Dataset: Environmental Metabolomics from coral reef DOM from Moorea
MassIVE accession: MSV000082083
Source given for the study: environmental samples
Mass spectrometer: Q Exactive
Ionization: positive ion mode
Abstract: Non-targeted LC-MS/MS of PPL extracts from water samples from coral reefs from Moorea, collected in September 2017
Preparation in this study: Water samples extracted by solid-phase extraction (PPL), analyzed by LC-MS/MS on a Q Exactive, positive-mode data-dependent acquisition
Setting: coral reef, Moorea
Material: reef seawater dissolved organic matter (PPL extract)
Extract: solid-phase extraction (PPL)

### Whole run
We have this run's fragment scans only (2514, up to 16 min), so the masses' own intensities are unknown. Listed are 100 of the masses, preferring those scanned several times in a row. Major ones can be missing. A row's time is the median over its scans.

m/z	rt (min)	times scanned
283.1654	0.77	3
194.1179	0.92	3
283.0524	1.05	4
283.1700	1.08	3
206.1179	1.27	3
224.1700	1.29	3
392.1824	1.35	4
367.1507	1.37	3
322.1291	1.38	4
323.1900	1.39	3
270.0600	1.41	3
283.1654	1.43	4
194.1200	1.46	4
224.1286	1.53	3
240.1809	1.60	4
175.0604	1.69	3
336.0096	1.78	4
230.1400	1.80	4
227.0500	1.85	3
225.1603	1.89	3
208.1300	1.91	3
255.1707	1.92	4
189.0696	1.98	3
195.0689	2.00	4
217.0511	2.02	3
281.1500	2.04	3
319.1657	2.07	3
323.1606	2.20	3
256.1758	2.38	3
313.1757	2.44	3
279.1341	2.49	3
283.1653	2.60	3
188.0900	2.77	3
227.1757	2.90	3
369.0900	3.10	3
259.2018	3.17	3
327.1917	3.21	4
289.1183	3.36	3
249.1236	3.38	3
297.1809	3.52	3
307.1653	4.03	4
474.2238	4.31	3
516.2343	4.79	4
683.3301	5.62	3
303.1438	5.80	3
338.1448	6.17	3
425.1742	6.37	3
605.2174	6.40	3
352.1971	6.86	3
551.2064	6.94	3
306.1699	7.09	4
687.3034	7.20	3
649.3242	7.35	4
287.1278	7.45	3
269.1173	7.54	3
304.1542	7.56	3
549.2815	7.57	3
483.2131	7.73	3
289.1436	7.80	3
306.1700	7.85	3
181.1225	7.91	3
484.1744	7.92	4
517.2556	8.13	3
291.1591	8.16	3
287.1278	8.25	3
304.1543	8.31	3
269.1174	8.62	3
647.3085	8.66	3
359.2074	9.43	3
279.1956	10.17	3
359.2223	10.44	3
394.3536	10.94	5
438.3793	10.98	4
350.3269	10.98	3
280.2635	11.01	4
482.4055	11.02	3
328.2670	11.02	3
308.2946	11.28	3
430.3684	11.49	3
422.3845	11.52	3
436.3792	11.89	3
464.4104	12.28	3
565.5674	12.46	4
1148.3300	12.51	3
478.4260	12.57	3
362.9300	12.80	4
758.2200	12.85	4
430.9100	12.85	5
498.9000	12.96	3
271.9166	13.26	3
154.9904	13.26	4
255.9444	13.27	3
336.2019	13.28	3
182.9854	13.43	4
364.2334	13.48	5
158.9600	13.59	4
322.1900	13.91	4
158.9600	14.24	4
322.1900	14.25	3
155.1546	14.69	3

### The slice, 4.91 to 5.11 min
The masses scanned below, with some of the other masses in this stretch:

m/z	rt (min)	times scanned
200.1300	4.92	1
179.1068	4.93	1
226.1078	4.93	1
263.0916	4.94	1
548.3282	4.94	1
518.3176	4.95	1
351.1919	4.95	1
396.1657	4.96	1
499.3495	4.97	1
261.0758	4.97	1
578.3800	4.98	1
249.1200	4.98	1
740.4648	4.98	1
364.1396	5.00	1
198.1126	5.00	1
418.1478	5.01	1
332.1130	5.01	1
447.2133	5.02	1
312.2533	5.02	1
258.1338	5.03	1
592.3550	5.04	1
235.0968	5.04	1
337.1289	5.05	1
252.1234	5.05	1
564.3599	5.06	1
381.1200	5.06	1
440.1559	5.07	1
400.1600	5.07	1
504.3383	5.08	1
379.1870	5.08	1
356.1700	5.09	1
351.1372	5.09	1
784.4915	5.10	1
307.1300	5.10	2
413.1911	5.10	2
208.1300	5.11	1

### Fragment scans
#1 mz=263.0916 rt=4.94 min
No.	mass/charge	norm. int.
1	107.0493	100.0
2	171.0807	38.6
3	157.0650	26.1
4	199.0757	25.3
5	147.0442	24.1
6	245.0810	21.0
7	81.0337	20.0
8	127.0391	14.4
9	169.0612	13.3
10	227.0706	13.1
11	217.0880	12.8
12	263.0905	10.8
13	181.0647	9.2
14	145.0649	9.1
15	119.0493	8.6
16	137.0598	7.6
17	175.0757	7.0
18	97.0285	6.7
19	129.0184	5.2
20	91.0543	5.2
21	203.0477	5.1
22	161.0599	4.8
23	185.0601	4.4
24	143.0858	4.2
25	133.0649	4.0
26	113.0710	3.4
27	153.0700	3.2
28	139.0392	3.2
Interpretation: The ion is C14H15O5+.
Fragment ions:
- 81.0337 = C5H5O+
- 91.0543 = C7H7+
- 97.0285 = C5H5O2+
- 107.0493 = C7H7O+
- 119.0493 = C8H7O+
- 127.0391 = C6H7O3+
- 129.0184 = C5H5O4+
- 133.0649 = C9H9O+
- 137.0598 = C8H9O2+
- 143.0858 = C11H11+
- 145.0649 = C10H9O+
- 147.0442 = C9H7O2+
- 157.0650 = C11H9O+
- 161.0599 = C10H9O2+
- 171.0807 = C12H11O+ (C2H4O4 lost)
- 175.0757 = C11H11O2+ (C3H4O3 lost)
- 181.0647 = C13H9O+
- 185.0601 = C12H9O2+ (C2H6O3 lost)
- 199.0757 = C13H11O2+ (CH2O2 + H2O lost)
- 227.0706 = C14H11O3+ (2 H2O lost)
- 245.0810 = C14H13O4+ (H2O lost)
- 263.0905 = C14H15O5+ precursor

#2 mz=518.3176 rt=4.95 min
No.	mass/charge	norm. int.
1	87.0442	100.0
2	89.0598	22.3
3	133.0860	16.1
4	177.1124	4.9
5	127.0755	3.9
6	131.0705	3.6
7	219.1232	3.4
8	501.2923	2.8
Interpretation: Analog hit: undecaethylene glycol | OCCOCCOCCOCCOCCOCCOCCOCCOCCOCCOCCO | [M+NH4]+ | delta -2.0157 | -H2. (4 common, 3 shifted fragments) That gives C22H44O12 ([M+NH4]+). The scaffold is a hypothesis.
Fragment ions:
- 87.0442 = C4H7O2+
- 89.0598 = C4H9O2+
- 131.0705 = C6H11O3+
- 133.0860 = C6H13O3+
- 177.1124 = C8H17O4+
- 219.1232 = C10H19O5+
- 501.2923 = C22H45O12+ (NH3 lost)

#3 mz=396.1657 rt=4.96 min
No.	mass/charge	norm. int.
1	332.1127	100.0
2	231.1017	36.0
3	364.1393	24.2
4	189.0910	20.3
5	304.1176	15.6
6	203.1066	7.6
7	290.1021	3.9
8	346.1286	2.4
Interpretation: The ion is C19H26NO8+.
Fragment ions:
- 189.0910 = C12H13O2+
- 203.1066 = C13H15O2+
- 231.1017 = C14H15O3+
- 304.1176 = C16H18NO5+ (C3H8O3 lost)
- 332.1127 = C17H18NO6+
- 364.1393 = C18H22NO7+ (CH4O lost)

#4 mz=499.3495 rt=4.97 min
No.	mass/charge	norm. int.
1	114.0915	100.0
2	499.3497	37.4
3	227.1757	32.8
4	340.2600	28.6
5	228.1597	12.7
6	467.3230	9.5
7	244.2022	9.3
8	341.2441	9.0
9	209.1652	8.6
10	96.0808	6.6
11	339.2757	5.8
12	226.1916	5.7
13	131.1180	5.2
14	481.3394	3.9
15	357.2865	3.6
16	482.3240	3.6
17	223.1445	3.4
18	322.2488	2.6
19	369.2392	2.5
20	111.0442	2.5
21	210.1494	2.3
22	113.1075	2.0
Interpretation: Likely formula C25H46N4O6 ([M+H]+, ion C25H47N4O6+). Likely class: Fatty Acyls.
Fragment ions:
- 96.0808 = C6H10N+
- 114.0915 = C6H12NO+
- 131.1180 = C6H15N2O+
- 209.1652 = C12H21N2O+
- 226.1916 = C12H24N3O+
- 227.1757 = C12H23N2O2+
- 228.1597 = C12H22NO3+
- 244.2022 = C12H26N3O2+
- 339.2757 = C18H35N4O2+
- 340.2600 = C18H34N3O3+
- 341.2441 = C18H33N2O4+
- 467.3230 = C24H43N4O5+ (CH4O lost)
- 499.3497 = C25H47N4O6+ precursor
Possible structures for C25H46N4O6 [M+H]+ (probability):
- COC(=O)CCCCC(=O)NCCCCCC(=O)NCCCCCC(=O)NCCCCCC(N)=O (in silico), p=0.14
- other, p=0.86

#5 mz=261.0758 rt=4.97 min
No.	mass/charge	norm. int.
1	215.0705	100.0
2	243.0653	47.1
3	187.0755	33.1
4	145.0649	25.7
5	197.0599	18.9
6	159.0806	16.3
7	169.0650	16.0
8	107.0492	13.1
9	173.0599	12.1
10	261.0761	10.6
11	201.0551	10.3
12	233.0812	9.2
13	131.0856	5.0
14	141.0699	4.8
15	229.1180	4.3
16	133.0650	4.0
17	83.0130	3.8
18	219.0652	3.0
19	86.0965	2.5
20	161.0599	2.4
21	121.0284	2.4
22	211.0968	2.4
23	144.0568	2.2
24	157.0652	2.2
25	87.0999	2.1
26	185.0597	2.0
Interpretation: The ion is C14H13O5+.
Fragment ions:
- 107.0492 = C7H7O+
- 131.0856 = C10H11+
- 141.0699 = C11H9+
- 145.0649 = C10H9O+
- 159.0806 = C11H11O+
- 169.0650 = C12H9O+ (C2H4O4 lost)
- 173.0599 = C11H9O2+ (C3H4O3 lost)
- 187.0755 = C12H11O2+ (C2H2O3 lost)
- 197.0599 = C13H9O2+ (CH2O2 + H2O lost)
- 201.0551 = C12H9O3+ (C2H4O2 lost)
- 215.0705 = C13H11O3+ (CH2O2 lost)
- 233.0812 = C13H13O4+ (CO lost)
- 243.0653 = C14H11O4+ (H2O lost)
- 261.0761 = C14H13O5+ precursor

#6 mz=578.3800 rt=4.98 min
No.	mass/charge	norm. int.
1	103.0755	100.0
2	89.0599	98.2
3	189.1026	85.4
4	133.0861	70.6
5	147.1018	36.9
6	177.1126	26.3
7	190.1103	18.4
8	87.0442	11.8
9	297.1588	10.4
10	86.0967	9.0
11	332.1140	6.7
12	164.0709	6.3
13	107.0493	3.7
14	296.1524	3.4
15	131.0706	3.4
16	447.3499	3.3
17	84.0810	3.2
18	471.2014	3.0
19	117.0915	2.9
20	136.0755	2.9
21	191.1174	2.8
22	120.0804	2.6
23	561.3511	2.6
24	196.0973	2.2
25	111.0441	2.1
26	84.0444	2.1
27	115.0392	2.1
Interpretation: Formula candidates: C31H52N3O7+ 0.78. Assuming C31H52N3O7+: fragment formulas: 189.1026 C11H13N2O+, 164.0709 C9H10NO2+, 147.1018 C7H15O3+, 103.0755 C5H11O2+, 87.0442 C4H7O2+, 86.0967 C5H12N+.

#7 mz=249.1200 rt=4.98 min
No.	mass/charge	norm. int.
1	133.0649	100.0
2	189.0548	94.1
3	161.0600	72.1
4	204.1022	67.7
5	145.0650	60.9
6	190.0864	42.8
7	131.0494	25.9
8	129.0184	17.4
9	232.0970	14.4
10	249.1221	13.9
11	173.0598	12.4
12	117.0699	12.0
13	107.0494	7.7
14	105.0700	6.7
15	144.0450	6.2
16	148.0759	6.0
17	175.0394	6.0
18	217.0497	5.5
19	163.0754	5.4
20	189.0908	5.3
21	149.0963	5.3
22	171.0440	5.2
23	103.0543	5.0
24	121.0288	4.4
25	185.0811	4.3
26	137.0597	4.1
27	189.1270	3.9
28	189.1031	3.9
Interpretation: Small ions: 149.0963 C10H13O+, 107.0494 C7H7O+, 105.0700 C8H9+.

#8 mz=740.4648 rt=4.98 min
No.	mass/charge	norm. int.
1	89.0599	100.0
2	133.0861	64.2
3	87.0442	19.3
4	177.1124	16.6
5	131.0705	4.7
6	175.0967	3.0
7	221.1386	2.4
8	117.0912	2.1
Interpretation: [M+NH4]+ of C32H66O17, probably HO-PEG16-OH, OCCOCCOCCOCCOCCOCCOCCOCCOCCOCCOCCOCCOCCOCCOCCOCCO. Likely class: Organooxygen compounds.
Fragment ions:
- 87.0442 = C4H7O2+
- 89.0599 = C4H9O2+ (*CCOCCO)
- 131.0705 = C6H11O3+
- 133.0861 = C6H13O3+ (*CCOCCOCCO)
- 177.1124 = C8H17O4+ (*CCOCCOCCOCCO)
Possible structures for C32H66O17 [M+NH4]+ (probability):
- HO-PEG16-OH, OCCOCCOCCOCCOCCOCCOCCOCCOCCOCCOCCOCCOCCOCCOCCOCCO, p=0.84
- other, p=0.16

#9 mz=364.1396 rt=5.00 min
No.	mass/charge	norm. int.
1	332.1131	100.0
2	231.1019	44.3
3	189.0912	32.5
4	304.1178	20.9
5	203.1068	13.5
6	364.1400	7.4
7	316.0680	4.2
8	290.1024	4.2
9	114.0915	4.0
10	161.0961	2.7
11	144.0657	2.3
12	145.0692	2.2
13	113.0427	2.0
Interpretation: The ion is C18H22NO7+.
Fragment ions:
- 114.0915 = C6H12NO+
- 189.0912 = C12H13O2+
- 203.1068 = C13H15O2+
- 231.1019 = C14H15O3+
- 290.1024 = C15H16NO5+ (C3H6O2 lost)
- 304.1178 = C16H18NO5+ (C2H4O2 lost)
- 332.1131 = C17H18NO6+ (CH4O lost)
- 364.1400 = C18H22NO7+ precursor

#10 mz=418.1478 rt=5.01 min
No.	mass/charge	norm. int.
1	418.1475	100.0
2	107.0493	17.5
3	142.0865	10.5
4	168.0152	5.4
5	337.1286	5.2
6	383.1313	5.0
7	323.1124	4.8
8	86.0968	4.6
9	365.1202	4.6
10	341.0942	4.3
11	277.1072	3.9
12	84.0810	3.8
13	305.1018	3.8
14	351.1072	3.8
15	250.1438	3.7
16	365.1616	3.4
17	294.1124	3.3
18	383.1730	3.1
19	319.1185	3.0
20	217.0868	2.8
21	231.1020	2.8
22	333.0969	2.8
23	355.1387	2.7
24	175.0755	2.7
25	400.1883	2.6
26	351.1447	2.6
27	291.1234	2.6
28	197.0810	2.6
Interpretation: Likely formula C19H25NO8 ([M+Na]+, ion C19H25NNaO8+). Another ion of the same compound would help confirm this.
Fragment ions:
- 84.0810 = C5H10N+
- 86.0968 = C5H12N+
- 107.0493 = C7H7O+
- 142.0865 = C7H12NO2+
- 175.0755 = C11H11O2+
- 197.0810 = C10H13O4+
- 217.0868 = C13H13O3+
- 231.1020 = C14H15O3+
- 250.1438 = C14H20NO3+
- 277.1072 = C15H17O5+
- 291.1234 = C16H19O5+
- 294.1124 = C18H16NO3+
- 305.1018 = C16H17O6+
- 319.1185 = C17H19O6+ (C2H6NNaO2 lost)
- 323.1124 = C16H19O7+ (C3H6NNaO lost)
- 333.0969 = C17H17O7+
- 337.1286 = C17H21O7+ (C2H4NNaO lost)
- 351.1072 = C17H19O8+ (C2H6NNa lost)
- 351.1447 = C18H23O7+ (CH2NNaO lost)
- 355.1387 = C17H23O8+ (C2H2NNa lost)
- 365.1202 = C16H22NaO8+ (C3H3N lost)
- 418.1475 = C19H25NNaO8+ precursor

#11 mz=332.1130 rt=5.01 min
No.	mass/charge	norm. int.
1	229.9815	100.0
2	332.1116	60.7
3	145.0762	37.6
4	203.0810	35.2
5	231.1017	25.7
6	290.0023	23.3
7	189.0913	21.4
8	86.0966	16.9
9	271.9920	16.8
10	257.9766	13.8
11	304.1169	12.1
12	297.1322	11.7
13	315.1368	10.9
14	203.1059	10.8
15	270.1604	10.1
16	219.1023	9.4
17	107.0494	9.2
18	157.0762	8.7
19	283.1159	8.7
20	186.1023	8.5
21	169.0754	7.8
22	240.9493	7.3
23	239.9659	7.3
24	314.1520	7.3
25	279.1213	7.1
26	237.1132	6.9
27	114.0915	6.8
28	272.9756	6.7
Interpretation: Best ion formula, uncertain: C17H18NO6+. Another ion of the same compound would help confirm this. Some main peaks are unassigned, so the spectrum may be mixed.

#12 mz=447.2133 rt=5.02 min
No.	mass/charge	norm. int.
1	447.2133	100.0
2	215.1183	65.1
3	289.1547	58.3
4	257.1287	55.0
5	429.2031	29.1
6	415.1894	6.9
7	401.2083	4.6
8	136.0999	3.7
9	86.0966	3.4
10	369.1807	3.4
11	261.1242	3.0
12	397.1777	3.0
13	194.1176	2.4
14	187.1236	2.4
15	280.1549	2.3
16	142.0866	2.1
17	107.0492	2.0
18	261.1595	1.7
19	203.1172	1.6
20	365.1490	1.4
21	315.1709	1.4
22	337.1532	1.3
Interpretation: Likely formula C23H30N2O7 ([M+H]+, ion C23H31N2O7+).
Fragment ions:
- 86.0966 = C5H12N+
- 215.1183 = C13H15N2O+
- 257.1287 = C15H17N2O2+
- 261.1242 = C14H17N2O3+
- 289.1547 = C16H21N2O3+
- 369.1807 = C21H25N2O4+ (C2H6O3 lost)
- 397.1777 = C22H25N2O5+
- 401.2083 = C22H29N2O5+ (CH2O2 lost)
- 429.2031 = C23H29N2O6+ (H2O lost)
- 447.2133 = C23H31N2O7+ precursor

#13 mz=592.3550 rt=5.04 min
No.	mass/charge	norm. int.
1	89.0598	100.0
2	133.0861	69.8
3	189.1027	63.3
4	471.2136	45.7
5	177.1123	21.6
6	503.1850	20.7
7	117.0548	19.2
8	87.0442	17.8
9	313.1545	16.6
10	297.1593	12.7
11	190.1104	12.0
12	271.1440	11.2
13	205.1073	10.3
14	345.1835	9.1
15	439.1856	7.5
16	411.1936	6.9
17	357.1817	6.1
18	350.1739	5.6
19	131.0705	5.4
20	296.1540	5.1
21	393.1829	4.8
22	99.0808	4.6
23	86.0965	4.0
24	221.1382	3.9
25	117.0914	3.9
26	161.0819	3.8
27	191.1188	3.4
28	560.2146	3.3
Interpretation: Likely formula C25H50O14 ([M+NH4]+, ion C25H54NO14+). Likely class: Carboxylic acids and derivatives. A better scan would help confirm this.
Fragment ions:
- 87.0442 = C4H7O2+
- 89.0598 = C4H9O2+
- 99.0808 = C6H11O+
- 117.0548 = C5H9O3+
- 131.0705 = C6H11O3+
- 133.0861 = C6H13O3+
- 177.1123 = C8H17O4+
- 205.1073 = C9H17O5+
Possible structures for C25H50O14 [M+NH4]+ (probability):
- O=C(O)CCOCCOCCOCCOCCOCCOCCOCCOCCOCCOCCOCCO, p=0.10
- O=COCCOCCOCCOCCOCCOCCOCCOCCOCCOCCOCCOCCO (in silico), p=0.09
- COC(=O)COCCOCCOCCOCCOCCOCCOCCOCCOCCOCCOCCO, p=0.07
- other, p=0.74

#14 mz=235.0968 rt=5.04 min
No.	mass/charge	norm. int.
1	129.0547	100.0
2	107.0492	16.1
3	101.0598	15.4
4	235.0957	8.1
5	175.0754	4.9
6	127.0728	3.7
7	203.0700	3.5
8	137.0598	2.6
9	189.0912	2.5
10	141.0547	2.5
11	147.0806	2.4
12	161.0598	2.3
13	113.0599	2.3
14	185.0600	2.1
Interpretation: The ion is C13H15O4+. Another ion of the same compound would help confirm this.
Fragment ions:
- 101.0598 = C5H9O2+
- 107.0492 = C7H7O+
- 129.0547 = C6H9O3+
- 175.0754 = C11H11O2+ (C2H4O2 lost)
- 235.0957 = C13H15O4+ precursor

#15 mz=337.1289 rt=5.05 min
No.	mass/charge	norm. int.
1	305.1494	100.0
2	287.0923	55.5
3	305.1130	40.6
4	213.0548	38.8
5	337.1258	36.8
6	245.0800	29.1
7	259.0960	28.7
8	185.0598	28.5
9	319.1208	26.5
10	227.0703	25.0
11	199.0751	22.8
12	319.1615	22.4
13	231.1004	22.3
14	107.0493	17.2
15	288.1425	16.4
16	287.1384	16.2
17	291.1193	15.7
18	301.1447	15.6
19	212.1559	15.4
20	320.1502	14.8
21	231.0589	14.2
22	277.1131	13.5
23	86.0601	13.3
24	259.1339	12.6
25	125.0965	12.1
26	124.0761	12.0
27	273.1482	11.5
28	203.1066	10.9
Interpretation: Best ion formula, uncertain: C17H21O7+.

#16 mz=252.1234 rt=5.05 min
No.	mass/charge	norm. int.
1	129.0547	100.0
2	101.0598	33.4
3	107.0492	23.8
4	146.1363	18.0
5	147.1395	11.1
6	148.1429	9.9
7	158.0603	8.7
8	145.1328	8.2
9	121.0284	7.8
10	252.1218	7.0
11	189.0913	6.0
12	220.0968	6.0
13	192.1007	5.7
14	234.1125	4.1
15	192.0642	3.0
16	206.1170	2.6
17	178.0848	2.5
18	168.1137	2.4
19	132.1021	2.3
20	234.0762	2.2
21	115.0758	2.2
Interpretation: The ion is C13H18NO4+.
Fragment ions:
- 101.0598 = C5H9O2+
- 107.0492 = C7H7O+
- 121.0284 = C7H5O2+
- 129.0547 = C6H9O3+
- 158.0603 = C10H8NO+
- 189.0913 = C12H13O2+ (CH5NO2 lost)
- 220.0968 = C12H14NO3+ (CH4O lost)
- 234.1125 = C13H16NO3+ (H2O lost)
- 252.1218 = C13H18NO4+ precursor

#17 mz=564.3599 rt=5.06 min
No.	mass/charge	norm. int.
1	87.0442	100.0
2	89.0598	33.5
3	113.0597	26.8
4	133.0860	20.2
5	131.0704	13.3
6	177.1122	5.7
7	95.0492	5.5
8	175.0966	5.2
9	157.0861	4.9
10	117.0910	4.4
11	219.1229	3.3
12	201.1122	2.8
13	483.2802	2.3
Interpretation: [M+NH4]+ of C24H50O13, probably dodecaethylene glycol, OCCOCCOCCOCCOCCOCCOCCOCCOCCOCCOCCOCCO. Likely class: Organooxygen compounds.
Fragment ions:
- 87.0442 = C4H7O2+
- 89.0598 = C4H9O2+ (*CCOCCO)
- 95.0492 = C6H7O+
- 113.0597 = C6H9O2+
- 117.0910 = C6H13O2+
- 131.0704 = C6H11O3+
- 133.0860 = C6H13O3+ (*CCOCCOCCO)
- 157.0861 = C8H13O3+
- 175.0966 = C8H15O4+
- 177.1122 = C8H17O4+ (*CCOCCOCCOCCO)
Possible structures for C24H50O13 [M+NH4]+ (probability):
- dodecaethylene glycol, OCCOCCOCCOCCOCCOCCOCCOCCOCCOCCOCCOCCO, p=0.86
- other, p=0.14

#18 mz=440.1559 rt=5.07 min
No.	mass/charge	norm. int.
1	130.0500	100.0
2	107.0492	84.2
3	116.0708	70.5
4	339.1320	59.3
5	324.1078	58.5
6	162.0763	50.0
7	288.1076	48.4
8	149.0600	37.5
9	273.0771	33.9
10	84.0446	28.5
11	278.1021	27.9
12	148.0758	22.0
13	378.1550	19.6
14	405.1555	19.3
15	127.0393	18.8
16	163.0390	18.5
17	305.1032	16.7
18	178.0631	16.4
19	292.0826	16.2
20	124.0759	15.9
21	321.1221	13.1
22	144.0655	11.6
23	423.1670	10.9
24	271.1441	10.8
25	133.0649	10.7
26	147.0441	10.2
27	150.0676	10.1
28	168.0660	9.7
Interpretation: Likely formula C20H25NO10 ([M+H]+, ion C20H26NO10+).
Fragment ions:
- 84.0446 = C4H6NO+
- 107.0492 = C7H7O+
- 116.0708 = C5H10NO2+
- 124.0759 = C7H10NO+
- 127.0393 = C6H7O3+
- 130.0500 = C5H8NO3+
- 133.0649 = C9H9O+
- 144.0655 = C6H10NO3+
- 147.0441 = C9H7O2+
- 148.0758 = C9H10NO+
- 149.0600 = C9H9O2+
- 150.0676 = C9H10O2+•
- 162.0763 = C6H12NO4+
- 163.0390 = C9H7O3+
- 168.0660 = C8H10NO3+
- 178.0631 = C10H10O3+•
- 273.0771 = C15H13O5+
- 278.1021 = C14H16NO5+
- 288.1076 = C12H18NO7+
- 292.0826 = C14H14NO6+
- 305.1032 = C16H17O6+
- 321.1221 = C16H19NO6+•
- 324.1078 = C15H18NO7+
- 339.1320 = C16H21NO7+•
- 378.1550 = C19H24NO7+ (CH2O3 lost)

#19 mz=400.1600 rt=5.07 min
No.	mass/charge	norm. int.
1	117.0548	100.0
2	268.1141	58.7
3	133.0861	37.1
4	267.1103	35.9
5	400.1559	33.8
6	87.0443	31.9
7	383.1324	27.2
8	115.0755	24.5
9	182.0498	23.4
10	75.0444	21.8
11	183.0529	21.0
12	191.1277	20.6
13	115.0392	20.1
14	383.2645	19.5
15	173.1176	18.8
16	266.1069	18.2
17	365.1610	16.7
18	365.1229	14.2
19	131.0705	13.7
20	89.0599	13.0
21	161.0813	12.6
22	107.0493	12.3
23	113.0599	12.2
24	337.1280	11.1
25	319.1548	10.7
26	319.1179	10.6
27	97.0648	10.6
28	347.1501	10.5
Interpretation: The ion is C18H26NO9+. A better scan would help confirm this.
Fragment ions:
- 75.0444 = C3H7O2+
- 87.0443 = C4H7O2+
- 89.0599 = C4H9O2+
- 97.0648 = C6H9O+
- 107.0493 = C7H7O+
- 113.0599 = C6H9O2+
- 115.0392 = C5H7O3+
- 115.0755 = C6H11O2+
- 117.0548 = C5H9O3+
- 131.0705 = C6H11O3+
- 133.0861 = C6H13O3+
- 161.0813 = C7H13O4+
- 173.1176 = C9H17O3+
- 183.0529 = C8H9NO4+•
- 191.1277 = C9H19O4+
- 267.1103 = C13H17NO5+•
- 319.1179 = C17H19O6+
- 337.1280 = C17H21O7+ (CH5NO2 lost)
- 365.1229 = C18H21O8+ (H2O + NH3 lost)

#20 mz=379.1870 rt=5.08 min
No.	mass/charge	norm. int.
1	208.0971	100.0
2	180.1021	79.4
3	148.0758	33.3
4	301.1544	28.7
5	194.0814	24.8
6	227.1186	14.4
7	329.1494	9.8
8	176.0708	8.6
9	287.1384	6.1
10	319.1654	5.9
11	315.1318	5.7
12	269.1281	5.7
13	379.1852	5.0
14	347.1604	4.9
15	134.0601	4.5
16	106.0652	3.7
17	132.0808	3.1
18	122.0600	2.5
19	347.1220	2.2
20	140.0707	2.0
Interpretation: Likely formula C19H26N2O6 ([M+H]+, ion C19H27N2O6+).
Fragment ions:
- 134.0601 = C8H8NO+
- 148.0758 = C9H10NO+
- 176.0708 = C10H10NO2+
- 180.1021 = C10H14NO2+
- 194.0814 = C10H12NO3+
- 208.0971 = C11H14NO3+
- 227.1186 = C14H15N2O+
- 269.1281 = C16H17N2O2+
- 287.1384 = C16H19N2O3+ (C3H8O3 lost)
- 301.1544 = C17H21N2O3+ (C2H6O3 lost)
- 319.1654 = C17H23N2O4+ (C2H4O2 lost)
- 329.1494 = C18H21N2O4+
- 347.1604 = C18H23N2O5+ (CH4O lost)
- 379.1852 = C19H27N2O6+ precursor

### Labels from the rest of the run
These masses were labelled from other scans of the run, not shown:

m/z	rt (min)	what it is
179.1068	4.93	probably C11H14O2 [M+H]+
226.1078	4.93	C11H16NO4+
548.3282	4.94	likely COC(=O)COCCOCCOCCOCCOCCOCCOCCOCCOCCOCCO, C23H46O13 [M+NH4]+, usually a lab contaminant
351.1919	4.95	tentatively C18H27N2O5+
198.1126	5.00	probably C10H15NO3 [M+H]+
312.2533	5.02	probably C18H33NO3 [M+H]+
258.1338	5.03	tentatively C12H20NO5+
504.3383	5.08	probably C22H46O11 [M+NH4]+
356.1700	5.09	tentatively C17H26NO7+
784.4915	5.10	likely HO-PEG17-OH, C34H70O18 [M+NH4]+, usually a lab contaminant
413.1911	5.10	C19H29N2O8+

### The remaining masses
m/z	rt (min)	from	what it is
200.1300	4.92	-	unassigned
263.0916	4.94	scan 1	C14H15O5+
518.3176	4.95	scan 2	probably C22H44O12 [M+NH4]+
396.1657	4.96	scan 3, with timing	probably [M+H]+ of the molecule that gives 418.1478 (C19H25NO8)
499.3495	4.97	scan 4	probably C25H46N4O6 [M+H]+
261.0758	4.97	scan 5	C14H13O5+
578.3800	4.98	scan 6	unassigned
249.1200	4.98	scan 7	unassigned
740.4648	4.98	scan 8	likely HO-PEG16-OH, C32H66O17 [M+NH4]+, usually a lab contaminant
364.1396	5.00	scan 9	C18H22NO7+
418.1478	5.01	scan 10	probably C19H25NO8 [M+Na]+
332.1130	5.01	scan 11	tentatively C17H18NO6+ (the spectrum may be mixed)
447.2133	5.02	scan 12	probably C23H30N2O7 [M+H]+
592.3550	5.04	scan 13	probably C25H50O14 [M+NH4]+, in a PEG-type series, so probably a contaminant
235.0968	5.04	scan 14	probably C13H15O4+
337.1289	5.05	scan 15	tentatively C17H21O7+
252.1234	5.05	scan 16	C13H18NO4+
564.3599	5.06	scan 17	likely dodecaethylene glycol, C24H50O13 [M+NH4]+, usually a lab contaminant
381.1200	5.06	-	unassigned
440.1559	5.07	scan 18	probably C20H25NO10 [M+H]+
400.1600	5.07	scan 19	probably C18H26NO9+
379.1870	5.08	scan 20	probably C19H26N2O6 [M+H]+
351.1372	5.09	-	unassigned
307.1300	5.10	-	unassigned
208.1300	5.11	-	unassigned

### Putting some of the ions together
- At 5.01 min, 2 masses probably come from one molecule, C19H25NO8: 418.1478 [M+Na]+ and 396.1657 [M+H]+.